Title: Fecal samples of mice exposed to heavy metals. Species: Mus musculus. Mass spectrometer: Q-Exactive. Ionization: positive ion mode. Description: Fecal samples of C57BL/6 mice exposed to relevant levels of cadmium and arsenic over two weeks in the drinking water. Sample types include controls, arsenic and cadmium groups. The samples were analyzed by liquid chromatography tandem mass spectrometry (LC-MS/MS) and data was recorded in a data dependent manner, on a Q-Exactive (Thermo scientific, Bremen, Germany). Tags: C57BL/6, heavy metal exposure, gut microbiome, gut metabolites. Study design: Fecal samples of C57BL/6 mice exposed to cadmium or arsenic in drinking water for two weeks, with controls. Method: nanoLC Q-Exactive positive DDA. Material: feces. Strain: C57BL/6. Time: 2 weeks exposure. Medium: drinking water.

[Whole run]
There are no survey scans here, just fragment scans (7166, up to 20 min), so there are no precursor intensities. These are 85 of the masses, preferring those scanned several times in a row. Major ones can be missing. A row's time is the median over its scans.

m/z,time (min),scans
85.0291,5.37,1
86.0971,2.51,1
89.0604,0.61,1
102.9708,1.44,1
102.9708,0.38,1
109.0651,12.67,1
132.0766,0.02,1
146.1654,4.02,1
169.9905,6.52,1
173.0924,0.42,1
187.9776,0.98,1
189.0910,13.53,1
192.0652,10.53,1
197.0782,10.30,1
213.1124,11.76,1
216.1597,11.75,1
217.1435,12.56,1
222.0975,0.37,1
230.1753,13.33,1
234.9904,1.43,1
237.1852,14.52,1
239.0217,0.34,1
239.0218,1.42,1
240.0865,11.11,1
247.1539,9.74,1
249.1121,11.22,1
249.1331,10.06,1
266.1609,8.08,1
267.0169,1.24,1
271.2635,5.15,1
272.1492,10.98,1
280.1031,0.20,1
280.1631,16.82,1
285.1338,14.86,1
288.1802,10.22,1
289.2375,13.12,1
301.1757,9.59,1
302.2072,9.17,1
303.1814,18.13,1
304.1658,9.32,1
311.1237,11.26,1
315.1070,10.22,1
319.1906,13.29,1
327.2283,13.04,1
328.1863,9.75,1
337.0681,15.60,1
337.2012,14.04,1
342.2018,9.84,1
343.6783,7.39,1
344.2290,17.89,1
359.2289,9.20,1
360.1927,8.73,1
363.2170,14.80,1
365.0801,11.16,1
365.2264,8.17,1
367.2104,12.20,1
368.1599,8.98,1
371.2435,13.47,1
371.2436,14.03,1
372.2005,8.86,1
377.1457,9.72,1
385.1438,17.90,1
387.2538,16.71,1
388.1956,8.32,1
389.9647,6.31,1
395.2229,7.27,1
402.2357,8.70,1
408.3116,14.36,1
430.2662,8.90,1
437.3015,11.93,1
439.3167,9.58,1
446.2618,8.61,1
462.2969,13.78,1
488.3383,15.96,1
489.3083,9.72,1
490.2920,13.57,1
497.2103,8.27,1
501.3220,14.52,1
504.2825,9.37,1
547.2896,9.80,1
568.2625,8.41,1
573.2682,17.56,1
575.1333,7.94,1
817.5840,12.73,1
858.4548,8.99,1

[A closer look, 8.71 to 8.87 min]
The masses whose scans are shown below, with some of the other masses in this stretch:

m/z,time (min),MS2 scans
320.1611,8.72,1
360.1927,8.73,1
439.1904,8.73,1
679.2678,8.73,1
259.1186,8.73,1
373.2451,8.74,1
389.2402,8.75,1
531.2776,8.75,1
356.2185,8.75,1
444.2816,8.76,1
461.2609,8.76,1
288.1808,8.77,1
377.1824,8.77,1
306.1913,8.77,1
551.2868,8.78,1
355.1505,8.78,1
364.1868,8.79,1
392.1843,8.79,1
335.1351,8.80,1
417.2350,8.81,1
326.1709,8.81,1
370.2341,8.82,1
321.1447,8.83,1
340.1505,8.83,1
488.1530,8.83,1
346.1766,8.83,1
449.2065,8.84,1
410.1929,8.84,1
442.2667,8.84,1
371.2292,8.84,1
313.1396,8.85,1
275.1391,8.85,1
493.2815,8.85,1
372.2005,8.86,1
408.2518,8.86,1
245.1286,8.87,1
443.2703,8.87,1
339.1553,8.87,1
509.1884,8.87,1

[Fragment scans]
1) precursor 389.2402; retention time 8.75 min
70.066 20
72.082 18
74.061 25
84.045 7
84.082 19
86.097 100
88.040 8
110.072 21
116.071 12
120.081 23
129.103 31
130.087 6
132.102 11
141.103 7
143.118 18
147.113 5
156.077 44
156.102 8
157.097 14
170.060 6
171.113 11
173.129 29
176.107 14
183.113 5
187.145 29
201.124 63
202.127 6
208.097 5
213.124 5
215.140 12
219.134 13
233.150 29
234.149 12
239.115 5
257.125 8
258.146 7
Tentative composition C17H33N4O6+. (p = 0.80).
Peak formulas, by exact mass:
  70.066 C4H8N+
  72.082 C4H10N+
  74.061 C3H8NO+
  84.045 C4H6NO+
  84.082 C5H10N+
  86.097 C5H12N+
  88.040 C3H6NO2+
  110.072 C5H8N3+
  116.071 C5H10NO2+
  120.081 C8H10N+
  129.103 C6H13N2O+
  130.087 C6H12NO2+
  132.102 C6H14NO2+
  141.103 C7H13N2O+
  143.118 C7H15N2O+
  147.113 C6H15N2O2+
  156.077 C6H10N3O2+
  156.102 C8H14NO2+
  157.097 C7H13N2O2+
  170.060 C11H8NO+
  171.113 C8H15N2O2+
  173.129 C8H17N2O2+
  176.107 C11H14NO+
  183.113 C9H15N2O2+
  187.145 C9H19N2O2+
  201.124 C9H17N2O3+ (C8H16N2O3 lost)
  208.097 C11H14NO3+
  213.124 C10H17N2O3+ (C7H16N2O3 lost)
  215.140 C10H19N2O3+ (C7H14N2O3 lost)
  219.134 C9H19N2O4+ (C8H14N2O2 lost)
  233.150 C10H21N2O4+ (C7H12N2O2 lost)
  234.149 C14H20NO2+
  257.125 C10H17N4O4+ (C7H16O2 lost)
  258.146 C11H20N3O4+ (C6H13NO2 lost)
Possible structures for C17H32N4O6 [M+H]+ (probability):
  CCC(C)C(NC(=O)C(N)CO)C(=O)NC(C(=O)NC(C)C(=O)O)C(C)C 0.08
  CCC(C)C(NC(=O)CNC(=O)C(NC(=O)C(N)C(C)O)C(C)C)C(=O)O (in silico) 0.04
  something else 0.88

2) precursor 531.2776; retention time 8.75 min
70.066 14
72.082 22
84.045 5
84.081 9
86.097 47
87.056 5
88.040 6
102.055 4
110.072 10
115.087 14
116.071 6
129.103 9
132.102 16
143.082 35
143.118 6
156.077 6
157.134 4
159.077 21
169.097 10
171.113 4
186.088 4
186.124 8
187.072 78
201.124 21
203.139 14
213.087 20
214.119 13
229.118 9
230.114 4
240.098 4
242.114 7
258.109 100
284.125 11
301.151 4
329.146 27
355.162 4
Tentative composition C22H39N6O9+. Another ion of the same compound would help confirm this. (p = 0.64).
Peak formulas, by exact mass:
  70.066 C4H8N+
  72.082 C4H10N+
  84.045 C4H6NO+
  84.081 C5H10N+
  86.097 C5H12N+
  87.056 C3H7N2O+
  88.040 C3H6NO2+
  102.055 C4H8NO2+
  110.072 C5H8N3+
  115.087 C5H11N2O+
  116.071 C5H10NO2+
  129.103 C6H13N2O+
  132.102 C6H14NO2+
  143.082 C6H11N2O2+
  143.118 C7H15N2O+
  156.077 C6H10N3O2+
  159.077 C6H11N2O3+
  169.097 C8H13N2O2+
  171.113 C8H15N2O2+
  186.124 C8H16N3O2+
  187.072 C7H11N2O4+
  201.124 C9H17N2O3+
  203.139 C9H19N2O3+
  213.087 C9H13N2O4+
  214.119 C9H16N3O3+
  229.118 C10H17N2O4+
  242.114 C10H16N3O4+
  258.109 C10H16N3O5+
  284.125 C12H18N3O5+
  329.146 C13H21N4O6+

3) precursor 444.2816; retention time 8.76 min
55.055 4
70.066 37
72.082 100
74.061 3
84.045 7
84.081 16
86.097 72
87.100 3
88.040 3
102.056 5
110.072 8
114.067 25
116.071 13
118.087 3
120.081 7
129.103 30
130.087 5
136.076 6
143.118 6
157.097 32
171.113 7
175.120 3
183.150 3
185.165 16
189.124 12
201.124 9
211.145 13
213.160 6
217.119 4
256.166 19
C20H38N5O6+; most likely C20H37N5O6 as [M+H]+. No structure assigned. (p = 0.92).
Peak formulas, by exact mass:
  70.066 C4H8N+
  72.082 C4H10N+
  84.045 C4H6NO+
  84.081 C5H10N+
  86.097 C5H12N+
  102.056 C4H8NO2+
  110.072 C5H8N3+
  114.067 C4H8N3O+
  116.071 C5H10NO2+
  120.081 C8H10N+
  129.103 C6H13N2O+
  130.087 C6H12NO2+
  136.076 C8H10NO+
  143.118 C7H15N2O+
  157.097 C7H13N2O2+
  171.113 C8H15N2O2+
  185.165 C10H21N2O+
  189.124 C8H17N2O3+
  201.124 C9H17N2O3+
  211.145 C11H19N2O2+
  213.160 C11H21N2O2+
  256.166 C12H22N3O3+ (C8H16N2O3 lost)
Possible structures for C20H37N5O6 [M+H]+ (probability):
  CC(NC(=O)C(NC(=O)C(NC(=O)C(NC(=O)CN)C(C)C)C(C)C)C(C)C)C(=O)O (in silico) 0.12
  CC(NC(=O)C(NC(=O)C(NC(=O)CN)C(C)C)C(C)C)C(=O)NC(C(=O)O)C(C)C (in silico) 0.03
  something else 0.85

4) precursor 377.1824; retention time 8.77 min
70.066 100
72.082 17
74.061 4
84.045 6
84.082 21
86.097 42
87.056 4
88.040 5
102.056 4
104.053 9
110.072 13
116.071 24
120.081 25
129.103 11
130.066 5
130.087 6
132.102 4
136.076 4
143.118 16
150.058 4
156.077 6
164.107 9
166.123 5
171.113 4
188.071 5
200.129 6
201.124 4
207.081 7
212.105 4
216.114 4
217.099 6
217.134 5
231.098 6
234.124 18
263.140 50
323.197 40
[M+H]+ of C18H24N4O5; a weak lead is Asn-Phe-Pro, NC(=O)CC(N)C(=O)NC(Cc1ccccc1)C(=O)N1CCCC1C(=O)O or something close to it. (p = 0.50).
Peak formulas, by exact mass:
  70.066 C4H8N+
  72.082 C4H10N+
  84.045 C4H6NO+
  84.082 C5H10N+
  86.097 C5H12N+
  88.040 C3H6NO2+
  102.056 C4H8NO2+
  110.072 C5H8N3+
  116.071 C5H10NO2+
  120.081 C8H10N+
  129.103 C6H13N2O+
  130.066 C9H8N+
  130.087 C6H12NO2+
  136.076 C8H10NO+
  143.118 C7H15N2O+
  156.077 C6H10N3O2+
  164.107 C10H14NO+
  166.123 C10H16NO+
  171.113 C8H15N2O2+
  188.071 C11H10NO2+ (C7H15N3O3 lost)
  200.129 C10H18NO3+ (C8H7N3O2 lost)
  207.081 C15H11O+
  212.105 C9H14N3O3+ (C9H11NO2 lost)
  216.114 C12H14N3O+ (C6H11NO4 lost)
  217.099 C12H13N2O2+ (C6H12N2O3 lost)
  217.134 C13H17N2O+ (C5H8N2O4 lost)
  231.098 C9H15N2O5+ (C9H10N2 lost)
  234.124 C12H16N3O2+ (C6H9NO3 lost)
  263.140 C14H19N2O3+ (C4H6N2O2 lost)

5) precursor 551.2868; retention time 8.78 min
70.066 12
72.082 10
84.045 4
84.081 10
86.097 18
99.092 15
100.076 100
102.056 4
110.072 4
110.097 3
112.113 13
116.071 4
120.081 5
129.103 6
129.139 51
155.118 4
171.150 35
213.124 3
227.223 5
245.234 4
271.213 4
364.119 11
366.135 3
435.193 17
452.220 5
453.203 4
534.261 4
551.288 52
Formula candidates: C30H39N4O6+ 0.52. Top candidate: [M+H]+ of C30H38N4O6. Assuming C30H39N4O6+: fragment formulas: 453.203 C25H29N2O6+, 452.220 C25H30N3O5+, 435.193 C25H27N2O5+, 364.119 C21H18NO5+, 245.234 C12H29N4O+, 227.223 C12H27N4+, 171.150 C9H19N2O+, 129.139 C7H17N2+, 129.103 C6H13N2O+, 120.081 C8H10N+, 112.113 C7H14N+, 100.076 C5H10NO+, 99.092 C5H11N2+, 86.097 C5H12N+, 84.081 C5H10N+, 72.082 C4H10N+, 70.066 C4H8N+.

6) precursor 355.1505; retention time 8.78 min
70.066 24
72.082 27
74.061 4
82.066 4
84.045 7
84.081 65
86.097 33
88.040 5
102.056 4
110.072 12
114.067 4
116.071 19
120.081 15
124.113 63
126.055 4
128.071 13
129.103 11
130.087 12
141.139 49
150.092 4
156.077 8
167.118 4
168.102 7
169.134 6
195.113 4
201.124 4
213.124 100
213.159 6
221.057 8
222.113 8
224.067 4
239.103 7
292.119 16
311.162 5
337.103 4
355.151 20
Tentative composition C16H23N2O7+. Another ion of the same compound would help confirm this. (p = 0.70).
Peak formulas, by exact mass:
  70.066 C4H8N+
  72.082 C4H10N+
  84.045 C4H6NO+
  84.081 C5H10N+
  86.097 C5H12N+
  88.040 C3H6NO2+
  116.071 C5H10NO2+
  120.081 C8H10N+
  124.113 C8H14N+
  128.071 C6H10NO2+
  129.103 C6H13N2O+
  130.087 C6H12NO2+
  141.139 C8H17N2+
  150.092 C9H12NO+
  168.102 C9H14NO2+ (C7H9NO5 lost)
  169.134 C9H17N2O+ (C7H6O6 lost)
  201.124 C9H17N2O3+ (C7H6O4 lost)
  213.124 C10H17N2O3+ (C6H6O4 lost)
  221.057 C10H9N2O4+ (C6H14O3 lost)
  222.113 C12H16NO3+ (C4H7NO4 lost)
  239.103 C11H15N2O4+ (C5H8O3 lost)
  292.119 C15H18NO5+ (CH5NO2 lost)
  311.162 C15H23N2O5+ (CO2 lost)
  355.151 C16H23N2O7+ precursor

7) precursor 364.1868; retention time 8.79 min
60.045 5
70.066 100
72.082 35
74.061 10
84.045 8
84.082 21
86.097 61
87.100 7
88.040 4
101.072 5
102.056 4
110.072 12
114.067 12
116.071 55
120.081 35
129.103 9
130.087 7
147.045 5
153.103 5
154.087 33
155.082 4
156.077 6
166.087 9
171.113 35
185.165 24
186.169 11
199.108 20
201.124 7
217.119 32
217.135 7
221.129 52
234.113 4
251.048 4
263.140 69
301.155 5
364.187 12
[M+H]+ of C18H25N3O5; a weak lead is Thr-Phe-Pro, CC(O)C(N)C(=O)NC(Cc1ccccc1)C(=O)N1CCCC1C(=O)O or something close to it. (p = 0.52).
Peak formulas, by exact mass:
  60.045 C2H6NO+
  70.066 C4H8N+
  72.082 C4H10N+
  74.061 C3H8NO+
  84.045 C4H6NO+
  84.082 C5H10N+
  86.097 C5H12N+
  88.040 C3H6NO2+
  101.072 C4H9N2O+
  102.056 C4H8NO2+
  110.072 C5H8N3+
  114.067 C4H8N3O+
  116.071 C5H10NO2+
  120.081 C8H10N+
  129.103 C6H13N2O+
  130.087 C6H12NO2+
  147.045 C9H7O2+
  153.103 C8H13N2O+
  154.087 C8H12NO2+
  155.082 C7H11N2O2+
  156.077 C6H10N3O2+
  166.087 C9H12NO2+ (C9H14N2O3 lost)
  171.113 C8H15N2O2+ (C10H11NO3 lost)
  185.165 C10H21N2O+ (C8H5NO4 lost)
  199.108 C9H15N2O3+ (C9H11NO2 lost)
  201.124 C9H17N2O3+ (C9H9NO2 lost)
  217.119 C9H17N2O4+ (C9H9NO lost)
  217.135 C13H17N2O+ (C5H9NO4 lost)
  221.129 C12H17N2O2+ (C6H9NO3 lost)
  234.113 C13H16NO3+ (C5H10N2O2 lost)
  263.140 C14H19N2O3+ (C4H7NO2 lost)
  301.155 C17H21N2O3+ (CH5NO2 lost)
  364.187 C18H26N3O5+ precursor
Possible structures for C18H25N3O5 [M+H]+ (probability):
  Thr-Phe-Pro, CC(O)C(N)C(=O)NC(Cc1ccccc1)C(=O)N1CCCC1C(=O)O 0.41
  Pro-Thr-Phe, CC(O)C(NC(=O)C1CCCN1)C(=O)NC(Cc1ccccc1)C(=O)O 0.04
  Phe-Thr-Pro, CC(O)C(NC(=O)C(N)Cc1ccccc1)C(=O)N1CCCC1C(=O)O 0.03
  something else 0.52

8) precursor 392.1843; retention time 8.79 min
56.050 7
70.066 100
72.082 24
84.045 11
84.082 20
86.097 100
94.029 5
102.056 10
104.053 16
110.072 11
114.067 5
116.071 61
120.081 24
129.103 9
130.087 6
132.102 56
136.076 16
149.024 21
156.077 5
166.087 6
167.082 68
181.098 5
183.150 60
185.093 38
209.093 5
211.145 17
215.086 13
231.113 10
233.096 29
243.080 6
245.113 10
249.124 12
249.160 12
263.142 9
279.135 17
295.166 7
By mass alone: 156.077 C6H10N3O2+, 120.081 C8H10N+, 116.071 C5H10NO2+, 114.067 C4H8N3O+, 110.072 C5H8N3+, 102.056 C4H8NO2+, 86.097 C5H12N+, 84.082 C5H10N+, 84.045 C4H6NO+, 72.082 C4H10N+, 70.066 C4H8N+, 56.050 C3H6N+. Commonly read as 120.081 (phenylalanine immonium), 86.097 (leucine or isoleucine immonium), 84.082 (lysine or pipecolate immonium), though other structures fit.

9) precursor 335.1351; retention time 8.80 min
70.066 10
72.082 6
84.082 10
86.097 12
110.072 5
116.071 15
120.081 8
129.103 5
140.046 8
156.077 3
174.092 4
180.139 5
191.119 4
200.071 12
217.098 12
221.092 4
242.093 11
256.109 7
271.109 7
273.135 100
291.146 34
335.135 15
C15H19N4O5+; most likely C15H18N4O5 as [M+H]+. No structure assigned. (p = 0.86).
Peak formulas, by exact mass:
  70.066 C4H8N+
  72.082 C4H10N+
  84.082 C5H10N+
  86.097 C5H12N+
  110.072 C5H8N3+
  116.071 C5H10NO2+
  120.081 C8H10N+
  129.103 C6H13N2O+
  140.046 C5H6N3O2+ (C10H13NO3 lost)
  174.092 C11H12NO+ (C4H7N3O4 lost)
  200.071 C12H10NO2+ (C3H9N3O3 lost)
  217.098 C12H13N2O2+ (C3H6N2O3 lost)
  242.093 C13H12N3O2+ (C2H7NO3 lost)
  256.109 C14H14N3O2+ (CH5NO3 lost)
  273.135 C14H17N4O2+ (CH2O3 lost)
  291.146 C14H19N4O3+ (CO2 lost)
  335.135 C15H19N4O5+ precursor
Possible structures for C15H18N4O5 [M+H]+ (probability):
  Mitomycin c, COC12C(COC(N)=O)C3=C(C(=O)C(C)=C(N)C3=O)N1CC1NC12 0.07
  CN1C(=O)CC(C(=O)O)C12CCN(c1cc(C(=O)O)ncn1)CC2 0.05
  something else 0.88

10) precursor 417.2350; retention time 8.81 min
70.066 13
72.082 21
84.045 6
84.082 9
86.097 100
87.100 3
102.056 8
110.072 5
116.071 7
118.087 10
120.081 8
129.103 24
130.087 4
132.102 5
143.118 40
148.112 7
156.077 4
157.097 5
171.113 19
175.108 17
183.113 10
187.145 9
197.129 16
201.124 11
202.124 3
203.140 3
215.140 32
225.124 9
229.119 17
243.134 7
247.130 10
C18H33N4O7+; most likely C18H32N4O7 as [M+H]+. No structure assigned. (p = 0.85).
Peak formulas, by exact mass:
  70.066 C4H8N+
  72.082 C4H10N+
  84.045 C4H6NO+
  84.082 C5H10N+
  86.097 C5H12N+
  102.056 C4H8NO2+
  110.072 C5H8N3+
  116.071 C5H10NO2+
  118.087 C5H12NO2+
  120.081 C8H10N+
  129.103 C6H13N2O+
  132.102 C6H14NO2+
  143.118 C7H15N2O+
  148.112 C10H14N+
  157.097 C7H13N2O2+
  171.113 C8H15N2O2+
  175.108 C7H15N2O3+
  183.113 C9H15N2O2+
  187.145 C9H19N2O2+
  197.129 C10H17N2O2+
  201.124 C9H17N2O3+
  215.140 C10H19N2O3+
  225.124 C11H17N2O3+ (C7H16N2O4 lost)
  229.119 C10H17N2O4+ (C8H16N2O3 lost)
  243.134 C11H19N2O4+ (C7H14N2O3 lost)
  247.130 C10H19N2O5+ (C8H14N2O2 lost)

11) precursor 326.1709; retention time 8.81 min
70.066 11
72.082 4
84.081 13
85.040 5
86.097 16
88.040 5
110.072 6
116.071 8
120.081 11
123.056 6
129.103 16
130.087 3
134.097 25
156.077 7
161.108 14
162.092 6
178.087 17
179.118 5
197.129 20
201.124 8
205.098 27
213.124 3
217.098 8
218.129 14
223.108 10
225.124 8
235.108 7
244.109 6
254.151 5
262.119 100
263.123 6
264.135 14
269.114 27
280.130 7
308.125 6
C15H24N3O5+; most likely C15H23N3O5 as [M+H]+. No structure assigned. This scan alone may not settle the call. (p = 0.90).
Peak formulas, by exact mass:
  70.066 C4H8N+
  84.081 C5H10N+
  85.040 C3H5N2O+
  86.097 C5H12N+
  88.040 C3H6NO2+
  110.072 C5H8N3+
  116.071 C5H10NO2+
  120.081 C8H10N+
  123.056 C6H7N2O+
  129.103 C6H13N2O+ (C9H11NO4 lost)
  134.097 C9H12N+ (C6H12N2O5 lost)
  156.077 C6H10N3O2+ (C9H14O3 lost)
  161.108 C10H13N2+ (C5H11NO5 lost)
  162.092 C10H12NO+ (C5H12N2O4 lost)
  178.087 C10H12NO2+ (C5H12N2O3 lost)
  179.118 C10H15N2O+ (C5H9NO4 lost)
  197.129 C10H17N2O2+ (C5H7NO3 lost)
  201.124 C9H17N2O3+ (C6H7NO2 lost)
  205.098 C11H13N2O2+ (C4H11NO3 lost)
  217.098 C12H13N2O2+
  218.129 C12H16N3O+ (C3H8O4 lost)
  223.108 C11H15N2O3+ (C4H9NO2 lost)
  225.124 C11H17N2O3+ (C4H7NO2 lost)
  235.108 C12H15N2O3+ (C3H9NO2 lost)
  244.109 C13H14N3O2+
  254.151 C12H20N3O3+ (C3H4O2 lost)
  262.119 C13H16N3O3+
  264.135 C13H18N3O3+ (C2H6O2 lost)
  269.114 C12H17N2O5+ (C3H7N lost)
  280.130 C13H18N3O4+ (C2H6O lost)
Possible structures for C15H23N3O5 [M+H]+ (probability):
  O=C(O)CCCCCCCC(=O)NC(Cc1cnc[nH]1)C(=O)O (in silico) 0.17
  something else 0.83

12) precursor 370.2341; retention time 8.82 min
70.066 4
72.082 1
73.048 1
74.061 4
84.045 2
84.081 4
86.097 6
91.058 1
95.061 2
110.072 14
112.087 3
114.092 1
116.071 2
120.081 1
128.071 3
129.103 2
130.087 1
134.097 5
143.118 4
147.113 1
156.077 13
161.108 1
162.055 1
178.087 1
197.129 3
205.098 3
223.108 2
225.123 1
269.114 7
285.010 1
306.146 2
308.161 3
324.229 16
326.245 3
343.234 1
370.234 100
Tentative composition C18H32N3O5+. (p = 0.87).
Peak formulas, by exact mass:
  70.066 C4H8N+
  72.082 C4H10N+
  74.061 C3H8NO+
  84.045 C4H6NO+
  84.081 C5H10N+
  86.097 C5H12N+
  95.061 C5H7N2+
  110.072 C5H8N3+
  112.087 C5H10N3+
  114.092 C6H12NO+
  116.071 C5H10NO2+
  120.081 C8H10N+
  128.071 C6H10NO2+
  129.103 C6H13N2O+
  130.087 C6H12NO2+
  134.097 C9H12N+
  143.118 C7H15N2O+
  147.113 C6H15N2O2+
  156.077 C6H10N3O2+
  161.108 C10H13N2+
  162.055 C9H8NO2+
  178.087 C10H12NO2+ (C8H20N2O3 lost)
  197.129 C10H17N2O2+ (C8H15NO3 lost)
  223.108 C11H15N2O3+ (C7H17NO2 lost)
  269.114 C12H17N2O5+ (C6H15N lost)
  308.161 C15H22N3O4+
  324.229 C17H30N3O3+ (CH2O2 lost)
  326.245 C17H32N3O3+ (CO2 lost)
  370.234 C18H32N3O5+ precursor

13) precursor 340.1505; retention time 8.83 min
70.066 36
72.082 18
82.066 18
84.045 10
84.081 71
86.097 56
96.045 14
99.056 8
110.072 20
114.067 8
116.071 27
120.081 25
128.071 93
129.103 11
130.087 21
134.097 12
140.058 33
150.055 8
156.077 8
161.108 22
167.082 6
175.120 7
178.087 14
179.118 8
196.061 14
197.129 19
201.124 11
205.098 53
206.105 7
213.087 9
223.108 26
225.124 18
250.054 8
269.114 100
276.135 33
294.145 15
Tentative composition C15H22N3O6+. (p = 0.59).
Peak formulas, by exact mass:
  70.066 C4H8N+
  72.082 C4H10N+
  82.066 C5H8N+
  84.045 C4H6NO+
  84.081 C5H10N+
  86.097 C5H12N+
  96.045 C5H6NO+
  99.056 C4H7N2O+
  110.072 C5H8N3+
  114.067 C4H8N3O+
  116.071 C5H10NO2+
  120.081 C8H10N+
  128.071 C6H10NO2+
  129.103 C6H13N2O+
  130.087 C6H12NO2+
  134.097 C9H12N+
  140.058 C6H8N2O2+•
  150.055 C8H8NO2+ (C7H14N2O4 lost)
  156.077 C6H10N3O2+ (C9H12O4 lost)
  161.108 C10H13N2+ (C5H9NO6 lost)
  167.082 C8H11N2O2+ (C7H11NO4 lost)
  178.087 C10H12NO2+ (C5H10N2O4 lost)
  179.118 C10H15N2O+ (C5H7NO5 lost)
  196.061 C9H10NO4+ (C6H12N2O2 lost)
  197.129 C10H17N2O2+ (C5H5NO4 lost)
  201.124 C9H17N2O3+ (C6H5NO3 lost)
  205.098 C11H13N2O2+ (C4H9NO4 lost)
  213.087 C9H13N2O4+ (C6H9NO2 lost)
  223.108 C11H15N2O3+ (C4H7NO3 lost)
  225.124 C11H17N2O3+ (C4H5NO3 lost)
  269.114 C12H17N2O5+ (C3H5NO lost)
  276.135 C14H18N3O3+ (CH2O2 + H2O lost)
  294.145 C14H20N3O4+ (CH2O2 lost)

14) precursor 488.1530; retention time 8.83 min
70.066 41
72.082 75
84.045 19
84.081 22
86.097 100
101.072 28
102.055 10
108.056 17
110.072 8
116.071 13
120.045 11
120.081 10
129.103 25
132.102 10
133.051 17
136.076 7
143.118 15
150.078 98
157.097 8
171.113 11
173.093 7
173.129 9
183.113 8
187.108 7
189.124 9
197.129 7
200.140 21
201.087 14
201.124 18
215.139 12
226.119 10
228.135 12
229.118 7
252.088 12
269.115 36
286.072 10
Tentative composition C20H22N7O8+. Another ion of the same compound would help confirm this. (p = 0.75).
Peak formulas, by exact mass:
  70.066 C4H8N+
  72.082 C4H10N+
  84.045 C4H6NO+
  84.081 C5H10N+
  86.097 C5H12N+
  101.072 C4H9N2O+
  102.055 C4H8NO2+
  108.056 C5H6N3+
  110.072 C5H8N3+
  116.071 C5H10NO2+
  120.045 C7H6NO+
  120.081 C8H10N+
  129.103 C6H13N2O+
  132.102 C6H14NO2+
  133.051 C6H5N4+
  136.076 C8H10NO+
  143.118 C7H15N2O+
  157.097 C7H13N2O2+
  171.113 C8H15N2O2+
  173.093 C7H13N2O3+
  183.113 C9H15N2O2+
  187.108 C8H15N2O3+
  197.129 C10H17N2O2+
  201.087 C8H13N2O4+
  226.119 C10H16N3O3+
  286.072 C15H12NO5+

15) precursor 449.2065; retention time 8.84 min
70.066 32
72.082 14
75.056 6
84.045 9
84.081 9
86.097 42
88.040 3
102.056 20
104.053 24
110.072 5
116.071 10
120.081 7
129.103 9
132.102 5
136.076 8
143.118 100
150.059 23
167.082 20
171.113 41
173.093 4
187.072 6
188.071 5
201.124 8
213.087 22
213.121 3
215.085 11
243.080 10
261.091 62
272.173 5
C18H33N4O7S+; most likely C18H32N4O7S as [M+H]+. No structure assigned. (p = 0.95). Likely class: Polypeptides.
Peak formulas, by exact mass:
  70.066 C4H8N+
  72.082 C4H10N+
  75.056 C2H7N2O+
  84.045 C4H6NO+
  84.081 C5H10N+
  86.097 C5H12N+
  102.056 C4H8NO2+
  104.053 C4H10NS+
  110.072 C5H8N3+
  116.071 C5H10NO2+
  120.081 C8H10N+
  129.103 C6H13N2O+
  132.102 C6H14NO2+
  136.076 C8H10NO+
  143.118 C7H15N2O+
  150.059 C5H12NO2S+
  167.082 C8H11N2O2+
  171.113 C8H15N2O2+
  187.072 C7H11N2O4+
  188.071 C11H10NO2+
  201.124 C9H17N2O3+
  213.087 C9H13N2O4+
  261.091 C10H17N2O4S+ (C8H16N2O3 lost)
Possible structures for C18H32N4O7S [M+H]+ (probability):
  CCC(C)C(NC(=O)CN)C(=O)NC(CCC(=O)O)C(=O)NC(CCSC)C(=O)O (in silico) 0.14
  something else 0.86

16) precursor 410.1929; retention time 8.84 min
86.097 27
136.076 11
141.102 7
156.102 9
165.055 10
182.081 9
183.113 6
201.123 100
[M+H]+ of C19H27N3O7; a weak lead is Asp-Ile-Tyr, CCC(C)C(NC(=O)C(N)CC(=O)O)C(=O)NC(Cc1ccc(O)cc1)C(=O)O or something close to it. (p = 0.52).
Peak formulas, by exact mass:
  86.097 C5H12N+
  136.076 C8H10NO+
  141.102 C7H13N2O+
  156.102 C8H14NO2+
  165.055 C9H9O3+
  182.081 C9H12NO3+
  183.113 C9H15N2O2+
  201.123 C9H17N2O3+
Possible structures for C19H27N3O7 [M+H]+ (probability):
  Asp-Ile-Tyr, CCC(C)C(NC(=O)C(N)CC(=O)O)C(=O)NC(Cc1ccc(O)cc1)C(=O)O 0.32
  Asp-Leu-Tyr, CC(C)CC(NC(=O)C(N)CC(=O)O)C(=O)NC(Cc1ccc(O)cc1)C(=O)O 0.08
  something else 0.60

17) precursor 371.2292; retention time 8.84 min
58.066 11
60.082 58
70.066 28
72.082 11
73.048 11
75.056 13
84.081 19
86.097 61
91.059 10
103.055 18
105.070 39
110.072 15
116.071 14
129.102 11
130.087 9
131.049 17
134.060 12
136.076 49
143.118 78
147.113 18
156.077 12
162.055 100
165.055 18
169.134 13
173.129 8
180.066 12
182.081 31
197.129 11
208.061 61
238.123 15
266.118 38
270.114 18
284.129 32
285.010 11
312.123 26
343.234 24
Tentative composition C17H31N4O5+. Another ion of the same compound would help confirm this. (p = 0.86).
Peak formulas, by exact mass:
  58.066 C3H8N+
  60.082 C3H10N+
  70.066 C4H8N+
  72.082 C4H10N+
  75.056 C2H7N2O+
  84.081 C5H10N+
  86.097 C5H12N+
  103.055 C8H7+
  105.070 C8H9+
  110.072 C5H8N3+
  116.071 C5H10NO2+
  129.102 C6H13N2O+
  130.087 C6H12NO2+
  131.049 C9H7O+
  134.060 C8H8NO+
  136.076 C8H10NO+
  143.118 C7H15N2O+
  147.113 C6H15N2O2+
  156.077 C6H10N3O2+
  162.055 C9H8NO2+
  165.055 C9H9O3+
  169.134 C9H17N2O+
  173.129 C8H17N2O2+ (C9H14N2O3 lost)
  180.066 C9H10NO3+ (C8H21N3O2 lost)
  182.081 C9H12NO3+ (C8H19N3O2 lost)
  197.129 C10H17N2O2+ (C7H14N2O3 lost)
  238.123 C16H16NO+
  343.234 C16H31N4O4+ (CO lost)

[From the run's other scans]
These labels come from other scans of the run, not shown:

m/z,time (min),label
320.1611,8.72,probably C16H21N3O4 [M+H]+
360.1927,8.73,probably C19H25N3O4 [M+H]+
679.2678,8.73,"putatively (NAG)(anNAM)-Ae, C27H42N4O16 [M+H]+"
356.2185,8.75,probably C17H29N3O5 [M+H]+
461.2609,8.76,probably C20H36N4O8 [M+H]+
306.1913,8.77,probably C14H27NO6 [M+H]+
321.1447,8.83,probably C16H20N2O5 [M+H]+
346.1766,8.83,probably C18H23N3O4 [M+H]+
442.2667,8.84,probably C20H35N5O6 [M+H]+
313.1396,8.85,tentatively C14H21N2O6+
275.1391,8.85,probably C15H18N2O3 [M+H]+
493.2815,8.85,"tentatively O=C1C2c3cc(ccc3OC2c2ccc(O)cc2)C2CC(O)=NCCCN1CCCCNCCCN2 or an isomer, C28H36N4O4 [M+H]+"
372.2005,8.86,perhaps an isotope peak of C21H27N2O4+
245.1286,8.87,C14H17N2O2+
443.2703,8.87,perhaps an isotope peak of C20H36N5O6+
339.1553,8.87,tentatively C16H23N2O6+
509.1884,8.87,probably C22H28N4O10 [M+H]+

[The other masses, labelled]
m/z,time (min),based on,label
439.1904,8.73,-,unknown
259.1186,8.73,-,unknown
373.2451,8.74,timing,probably [M+NH4]+ of the molecule that gives 356.2185 (C17H29N3O5)
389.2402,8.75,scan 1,tentatively C17H33N4O6+
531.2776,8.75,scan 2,tentatively C22H39N6O9+
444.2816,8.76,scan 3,probably C20H37N5O6 [M+H]+
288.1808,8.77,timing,probably [M+H-H2O]+ of the molecule that gives 306.1913 (C14H27NO6)
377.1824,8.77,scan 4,"tentatively Asn-Phe-Pro or an isomer, C18H24N4O5 [M+H]+"
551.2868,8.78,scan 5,unknown
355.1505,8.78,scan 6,tentatively C16H23N2O7+
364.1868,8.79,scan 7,"tentatively Thr-Phe-Pro or an isomer, C18H25N3O5 [M+H]+"
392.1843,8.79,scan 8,unknown
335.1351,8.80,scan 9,probably C15H18N4O5 [M+H]+
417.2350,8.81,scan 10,probably C18H32N4O7 [M+H]+
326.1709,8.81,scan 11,probably C15H23N3O5 [M+H]+
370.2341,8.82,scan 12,tentatively C18H32N3O5+
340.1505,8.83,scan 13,tentatively C15H22N3O6+
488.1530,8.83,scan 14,tentatively C20H22N7O8+
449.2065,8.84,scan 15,probably C18H32N4O7S [M+H]+
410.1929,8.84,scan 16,"tentatively Asp-Ile-Tyr or an isomer, C19H27N3O7 [M+H]+"
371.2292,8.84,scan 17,tentatively C17H31N4O5+
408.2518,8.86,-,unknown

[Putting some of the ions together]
- At 8.75 min, 2 masses probably come from one molecule, C17H29N3O5: 356.2185 [M+H]+ and 373.2451 [M+NH4]+.
- At 8.77 min, 2 masses probably come from one molecule, C14H27NO6: 306.1913 [M+H]+ and 288.1808 [M+H-H2O]+.